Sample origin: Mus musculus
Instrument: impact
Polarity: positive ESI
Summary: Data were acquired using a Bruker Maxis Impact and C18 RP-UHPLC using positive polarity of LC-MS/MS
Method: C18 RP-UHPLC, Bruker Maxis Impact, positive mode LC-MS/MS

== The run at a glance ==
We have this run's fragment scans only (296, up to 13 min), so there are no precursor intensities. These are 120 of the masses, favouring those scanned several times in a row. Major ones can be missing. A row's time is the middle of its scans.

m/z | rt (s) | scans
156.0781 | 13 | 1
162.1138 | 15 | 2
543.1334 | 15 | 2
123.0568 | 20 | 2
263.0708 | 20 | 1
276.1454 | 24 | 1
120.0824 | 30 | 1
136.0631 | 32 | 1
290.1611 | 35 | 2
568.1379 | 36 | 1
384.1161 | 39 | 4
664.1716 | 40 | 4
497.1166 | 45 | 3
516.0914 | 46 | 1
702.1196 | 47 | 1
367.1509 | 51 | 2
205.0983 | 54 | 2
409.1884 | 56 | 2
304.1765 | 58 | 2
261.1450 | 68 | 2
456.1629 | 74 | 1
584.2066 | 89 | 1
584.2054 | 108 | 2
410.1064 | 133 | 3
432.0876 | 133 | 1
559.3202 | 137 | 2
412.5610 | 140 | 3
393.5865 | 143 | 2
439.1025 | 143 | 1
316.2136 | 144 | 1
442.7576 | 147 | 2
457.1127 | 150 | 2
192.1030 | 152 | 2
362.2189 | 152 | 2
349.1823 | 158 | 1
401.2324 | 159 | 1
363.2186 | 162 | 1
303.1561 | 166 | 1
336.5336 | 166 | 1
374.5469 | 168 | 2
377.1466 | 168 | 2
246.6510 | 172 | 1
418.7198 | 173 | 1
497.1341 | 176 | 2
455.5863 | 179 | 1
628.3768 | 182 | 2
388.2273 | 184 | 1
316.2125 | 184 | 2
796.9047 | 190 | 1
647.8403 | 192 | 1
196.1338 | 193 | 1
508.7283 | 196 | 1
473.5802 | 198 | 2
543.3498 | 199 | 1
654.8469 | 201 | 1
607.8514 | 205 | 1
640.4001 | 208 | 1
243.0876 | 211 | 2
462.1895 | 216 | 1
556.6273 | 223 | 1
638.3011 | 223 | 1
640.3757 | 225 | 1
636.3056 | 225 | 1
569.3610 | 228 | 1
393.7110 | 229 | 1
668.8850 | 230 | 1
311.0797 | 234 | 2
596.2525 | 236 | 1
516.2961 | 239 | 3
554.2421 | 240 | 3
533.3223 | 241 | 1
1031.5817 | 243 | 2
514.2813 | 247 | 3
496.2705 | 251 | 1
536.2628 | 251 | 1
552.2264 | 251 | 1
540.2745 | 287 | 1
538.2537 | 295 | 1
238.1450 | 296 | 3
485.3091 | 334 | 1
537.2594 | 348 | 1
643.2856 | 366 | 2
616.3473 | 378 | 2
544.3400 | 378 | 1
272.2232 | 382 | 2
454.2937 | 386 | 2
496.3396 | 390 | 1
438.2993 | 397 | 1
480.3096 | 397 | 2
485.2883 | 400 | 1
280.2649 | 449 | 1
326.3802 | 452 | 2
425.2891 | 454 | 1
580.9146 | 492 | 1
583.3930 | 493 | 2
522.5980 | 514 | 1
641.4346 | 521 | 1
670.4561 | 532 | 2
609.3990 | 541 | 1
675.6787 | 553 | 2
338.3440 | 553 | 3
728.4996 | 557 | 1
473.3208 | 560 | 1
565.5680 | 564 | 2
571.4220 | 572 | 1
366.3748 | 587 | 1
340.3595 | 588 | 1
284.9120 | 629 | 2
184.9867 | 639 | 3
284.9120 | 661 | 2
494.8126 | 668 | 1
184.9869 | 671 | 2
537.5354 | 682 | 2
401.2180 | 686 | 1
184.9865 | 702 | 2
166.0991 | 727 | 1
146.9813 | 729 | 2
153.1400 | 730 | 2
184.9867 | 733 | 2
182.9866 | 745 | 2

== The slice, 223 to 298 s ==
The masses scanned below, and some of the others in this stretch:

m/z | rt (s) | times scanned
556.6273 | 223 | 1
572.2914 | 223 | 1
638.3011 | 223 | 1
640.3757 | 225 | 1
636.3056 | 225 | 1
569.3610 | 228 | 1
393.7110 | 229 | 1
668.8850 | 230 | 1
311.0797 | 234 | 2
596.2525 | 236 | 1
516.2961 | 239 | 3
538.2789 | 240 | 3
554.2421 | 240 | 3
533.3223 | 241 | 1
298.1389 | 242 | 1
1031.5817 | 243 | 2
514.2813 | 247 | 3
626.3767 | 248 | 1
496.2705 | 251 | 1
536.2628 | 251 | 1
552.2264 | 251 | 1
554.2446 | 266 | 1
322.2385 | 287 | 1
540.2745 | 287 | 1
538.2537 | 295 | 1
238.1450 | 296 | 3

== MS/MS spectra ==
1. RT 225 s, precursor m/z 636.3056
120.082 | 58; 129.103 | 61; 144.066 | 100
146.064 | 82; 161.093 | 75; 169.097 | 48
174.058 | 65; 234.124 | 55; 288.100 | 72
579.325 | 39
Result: No confident match or formula.

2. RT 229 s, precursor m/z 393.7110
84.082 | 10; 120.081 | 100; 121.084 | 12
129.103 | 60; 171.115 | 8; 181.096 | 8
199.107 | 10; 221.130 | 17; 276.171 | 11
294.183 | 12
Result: Low-mass fragments fit 84.082 C5H10N+.

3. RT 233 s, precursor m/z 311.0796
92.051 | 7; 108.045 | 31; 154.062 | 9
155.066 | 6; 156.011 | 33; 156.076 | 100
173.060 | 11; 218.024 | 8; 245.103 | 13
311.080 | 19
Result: [M+H]+ of C12H14N4O4S, probably Sulfadimethoxine, COc1cc(NS(=O)(=O)c2ccc(N)cc2)nc(OC)n1. This scan alone may not settle the call.
Candidates for C12H14N4O4S [M+H]+, with the chance of each: Sulfadimethoxine, COc1cc(NS(=O)(=O)c2ccc(N)cc2)nc(OC)n1 0.72; Sulfadoxine, COc1ncnc(NS(=O)(=O)c2ccc(N)cc2)c1OC 0.07; sulphamoprine, COc1cc(OC)nc(NS(=O)(=O)c2ccc(N)cc2)n1 0.05; none of these 0.16
Assigned peaks: 311.080: C12H15N4O4S+ (precursor); 245.103: C12H13N4O2+; 218.024: C6H8N3O4S+ (piece *S(=O)(=O)Nc1cc(OC)nc(OC)n1); 156.076: C6H10N3O2+ (piece *Nc1cc(OC)nc(OC)n1); 156.011: C6H6NO2S+ (piece *S(=O)(=O)c1ccc(N)cc1); 155.066: C7H11N2S+; 154.062: C6H8N3O2+ (piece *Nc1cc(OC)nc(OC)n1); 108.045: C6H6NO+; 92.051: C6H6N+ (piece *c1ccc(N)cc1)

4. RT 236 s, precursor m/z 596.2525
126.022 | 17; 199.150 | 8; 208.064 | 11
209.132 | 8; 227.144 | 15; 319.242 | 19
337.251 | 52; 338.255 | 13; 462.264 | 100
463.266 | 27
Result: Tentatively 3-Sulfocholyltaurine, CC(CCC(=O)NCCS(=O)(=O)O)C1CCC2C3C(O)CC4CC(OS(=O)(=O)O)CCC4(C)C3CC(O)C12C or a related isomer (C26H45NO10S2, [M+H]+).
Candidates for C26H45NO10S2 [M+H]+, with the chance of each: 3-Sulfocholyltaurine, CC(CCC(=O)NCCS(=O)(=O)O)C1CCC2C3C(O)CC4CC(OS(=O)(=O)O)CCC4(C)C3CC(O)C12C 0.40; CC(CCC(=O)NCCS(=O)(=O)O)C1CCC2C3C(OS(=O)(=O)O)CC4CC(O)CCC4(C)C3CC(O)C12C 0.13; CC(CCC(=O)NCCS(=O)(=O)O)C1CCC2C3C(OS(=O)(=O)O)C(O)C4CC(O)CCC4(C)C3CCC12C 0.06; none of these 0.41
Assigned peaks: 337.251: C24H33O+; 319.242: C24H31+; 227.144: C16H19O+; 209.132: C16H17+; 199.150: C15H19+; 126.022: C2H8NO3S+

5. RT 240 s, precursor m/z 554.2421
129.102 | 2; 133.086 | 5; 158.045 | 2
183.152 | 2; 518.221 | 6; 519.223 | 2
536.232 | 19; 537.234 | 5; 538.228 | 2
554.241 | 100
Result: Mass differences fit H2O to 536.232, 2 H2O to 518.221.

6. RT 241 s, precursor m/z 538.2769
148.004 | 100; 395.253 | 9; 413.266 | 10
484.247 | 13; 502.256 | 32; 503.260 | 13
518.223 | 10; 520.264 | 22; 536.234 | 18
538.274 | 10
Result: C26H45NNaO7S+; most likely C26H45NO7S as [M+Na]+. No structure assigned. Class: Steroids and steroid derivatives. This scan alone may not settle the call.
Assigned peaks: 413.266: C24H38NaO4+

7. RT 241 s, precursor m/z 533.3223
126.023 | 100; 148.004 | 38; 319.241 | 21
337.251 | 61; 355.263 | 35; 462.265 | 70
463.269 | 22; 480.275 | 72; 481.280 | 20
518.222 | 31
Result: Elutes with scan 6, and the two masses fit one molecule, C26H45NO7S, as [M+Na]+ there and [M+NH4]+ here. Tentatively taurohyocholic acid, CC(CCC(=O)NCCS(=O)(=O)O)C1CCC2C3C(O)C(O)C4CC(O)CCC4(C)C3CCC12C or a related isomer (C26H45NO7S, [M+NH4]+). Class: Steroids and steroid derivatives. This scan alone may not settle the call.
Candidates for C26H45NO7S [M+NH4]+, with the chance of each: taurohyocholic acid, CC(CCC(=O)NCCS(=O)(=O)O)C1CCC2C3C(O)C(O)C4CC(O)CCC4(C)C3CCC12C 0.27; CC(CCC(=O)NCCS(=O)(=O)O)C1CCC2C3CC(O)C4CC(O)CCC4(C)C3CC(O)C12C 0.06; CC(CCC(=O)NCCS(=O)(=O)O)C1CCC2C3(O)CCC4CC(O)CCC4(C)C3CC(O)C12C 0.05; CC(CCC(=O)NCCS(=O)(=O)O)C1CCC2C3C(O)CC4CC(O)CCC4(C)C3(O)CCC12C 0.04; none of these 0.58
Assigned peaks: 480.275: C26H42NO5S+; 462.265: C26H40NO4S+; 126.023: C2H8NO3S+

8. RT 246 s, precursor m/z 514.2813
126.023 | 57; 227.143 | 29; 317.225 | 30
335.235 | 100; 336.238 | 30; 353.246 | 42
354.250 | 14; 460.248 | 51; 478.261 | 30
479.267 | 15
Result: Tentatively 7-oxo-taurodeoxycholate, CC(CCC(=O)NCCS(=O)(=O)O)C1CCC2C3C(=O)CC4CC(O)CCC4(C)C3CC(O)C12C (C26H43NO7S, [M+H]+).
Candidates for C26H43NO7S [M+H]+, with the chance of each: 7-oxo-taurodeoxycholate, CC(CCC(=O)NCCS(=O)(=O)O)C1CCC2C3C(=O)CC4CC(O)CCC4(C)C3CC(O)C12C 0.70; none of these 0.30
Assigned peaks: 478.261: C26H40NO5S+; 353.246: C24H33O2+; 335.235: C24H31O+; 317.225: C24H29+; 227.143: C16H19O+; 126.023: C2H8NO3S+

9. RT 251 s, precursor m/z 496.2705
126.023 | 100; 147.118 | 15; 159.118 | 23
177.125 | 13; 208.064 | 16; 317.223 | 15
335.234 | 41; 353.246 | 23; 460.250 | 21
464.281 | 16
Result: Elutes with scan 8, and the two masses fit one molecule, C26H43NO7S, as [M+H]+ there and [M+H-H2O]+ here. The ion is then C26H42NO6S+.
Assigned peaks: 460.250: C26H38NO4S+; 353.246: C24H33O2+; 159.118: C12H15+; 147.118: C11H15+; 126.023: C2H8NO3S+

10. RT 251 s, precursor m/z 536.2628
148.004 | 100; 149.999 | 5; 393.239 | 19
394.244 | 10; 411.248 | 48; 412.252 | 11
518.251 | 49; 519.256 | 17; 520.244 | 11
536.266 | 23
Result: Elutes with scan 8, and the two masses fit one molecule, C26H43NO7S, as [M+H]+ there and [M+Na]+ here. Going by this scan only: Tentatively CC(CCC(=O)NCCS(=O)(=O)O)C1CCC2C3C(O)CC4CC(O)CCC4(C)C3CC(=O)C12C or a related isomer (C26H43NO7S, [M+Na]+).
Assigned peaks: 536.266: C26H43NNaO7S+ (precursor); 149.999: C5H5NNaOS+

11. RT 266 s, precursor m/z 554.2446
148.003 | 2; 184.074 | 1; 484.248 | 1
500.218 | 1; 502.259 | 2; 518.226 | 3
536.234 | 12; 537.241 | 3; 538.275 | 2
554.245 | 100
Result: Mass differences fit H2O to 536.234, 2 H2O to 518.226, 3 H2O to 500.218.

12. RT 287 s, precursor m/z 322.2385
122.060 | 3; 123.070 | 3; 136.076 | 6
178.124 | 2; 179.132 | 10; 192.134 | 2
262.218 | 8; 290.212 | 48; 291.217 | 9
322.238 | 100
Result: Tentatively methyl 12-(5-hydroxy-6-methyl-2-pyridinyl)dodecanoate, COC(=O)CCCCCCCCCCCc1ccc(O)c(C)n1 or a related isomer (C19H31NO3, [M+H]+).
Candidates for C19H31NO3 [M+H]+, with the chance of each: methyl 12-(5-hydroxy-6-methyl-2-pyridinyl)dodecanoate, COC(=O)CCCCCCCCCCCc1ccc(O)c(C)n1 0.27; none of these 0.73
Assigned peaks: 322.238: C19H32NO3+ (precursor); 290.212: C18H28NO2+; 262.218: C17H28NO+; 136.076: C8H10NO+; 122.060: C7H8NO+

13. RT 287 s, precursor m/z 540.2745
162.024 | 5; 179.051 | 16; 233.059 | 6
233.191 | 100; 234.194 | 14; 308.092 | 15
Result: Tentative composition C26H42N3O7S+. Class: Carboxylic acids and derivatives.
Assigned peaks: 233.191: C16H25O+; 162.024: C5H8NO3S+

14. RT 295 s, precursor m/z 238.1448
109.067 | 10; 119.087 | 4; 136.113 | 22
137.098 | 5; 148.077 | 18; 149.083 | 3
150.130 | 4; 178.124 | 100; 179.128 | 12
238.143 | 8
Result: C13H20NO3+; most likely C13H19NO3 as [M+H]+. No structure assigned.
Assigned peaks: 238.143: C13H20NO3+ (precursor); 178.124: C11H16NO+; 148.077: C9H10NO+; 137.098: C9H13O+; 136.113: C9H14N+; 119.087: C9H11+; 109.067: C7H9O+

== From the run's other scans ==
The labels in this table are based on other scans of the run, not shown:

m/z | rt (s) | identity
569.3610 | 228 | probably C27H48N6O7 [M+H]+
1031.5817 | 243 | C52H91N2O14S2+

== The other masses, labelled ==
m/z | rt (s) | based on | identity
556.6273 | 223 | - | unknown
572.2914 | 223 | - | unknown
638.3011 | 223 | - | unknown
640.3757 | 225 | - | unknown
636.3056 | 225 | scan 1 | unknown
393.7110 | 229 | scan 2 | unknown
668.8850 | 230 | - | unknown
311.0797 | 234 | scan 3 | likely Sulfadimethoxine, C12H14N4O4S [M+H]+, often an added standard
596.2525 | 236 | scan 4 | tentatively 3-Sulfocholyltaurine or an isomer, C26H45NO10S2 [M+H]+
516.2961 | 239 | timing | probably [M+H]+ of the molecule that gives 533.3223 (tentatively taurohyocholic acid or an isomer)
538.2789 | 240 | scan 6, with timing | probably [M+Na]+ of the molecule that gives 533.3223 (tentatively taurohyocholic acid or an isomer)
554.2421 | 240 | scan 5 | unknown
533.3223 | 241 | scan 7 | tentatively taurohyocholic acid or an isomer, C26H45NO7S [M+NH4]+
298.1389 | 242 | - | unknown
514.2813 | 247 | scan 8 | tentatively 7-oxo-taurodeoxycholate, C26H43NO7S [M+H]+
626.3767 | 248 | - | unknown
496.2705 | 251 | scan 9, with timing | probably [M+H-H2O]+ of the molecule that gives 514.2813 (tentatively 7-oxo-taurodeoxycholate)
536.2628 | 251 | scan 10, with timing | tentatively CC(CCC(=O)NCCS(=O)(=O)O)C1CCC2C3C(O)CC4CC(O)CCC4(C)C3CC(=O)C12C or an isomer, C26H43NO7S [M+Na]+, though it may just be [M+Na]+ of the molecule that gives 514.2813 (tentatively 7-oxo-taurodeoxycholate)
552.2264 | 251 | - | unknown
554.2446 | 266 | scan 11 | unknown
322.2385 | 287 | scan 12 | tentatively methyl 12-(5-hydroxy-6-methyl-2-pyridinyl)dodecanoate or an isomer, C19H31NO3 [M+H]+
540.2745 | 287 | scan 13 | tentatively C26H42N3O7S+
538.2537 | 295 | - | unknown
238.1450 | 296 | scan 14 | probably C13H19NO3 [M+H]+

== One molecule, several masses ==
- At 241 s, 3 masses probably come from one molecule, tentatively taurohyocholic acid or an isomer (C26H45NO7S): 533.3223 [M+NH4]+, 516.2961 [M+H]+ and 538.2789 [M+Na]+.
- At 247 s, 2 masses probably come from one molecule, tentatively 7-oxo-taurodeoxycholate (C26H43NO7S): 514.2813 [M+H]+ and 496.2705 [M+H-H2O]+.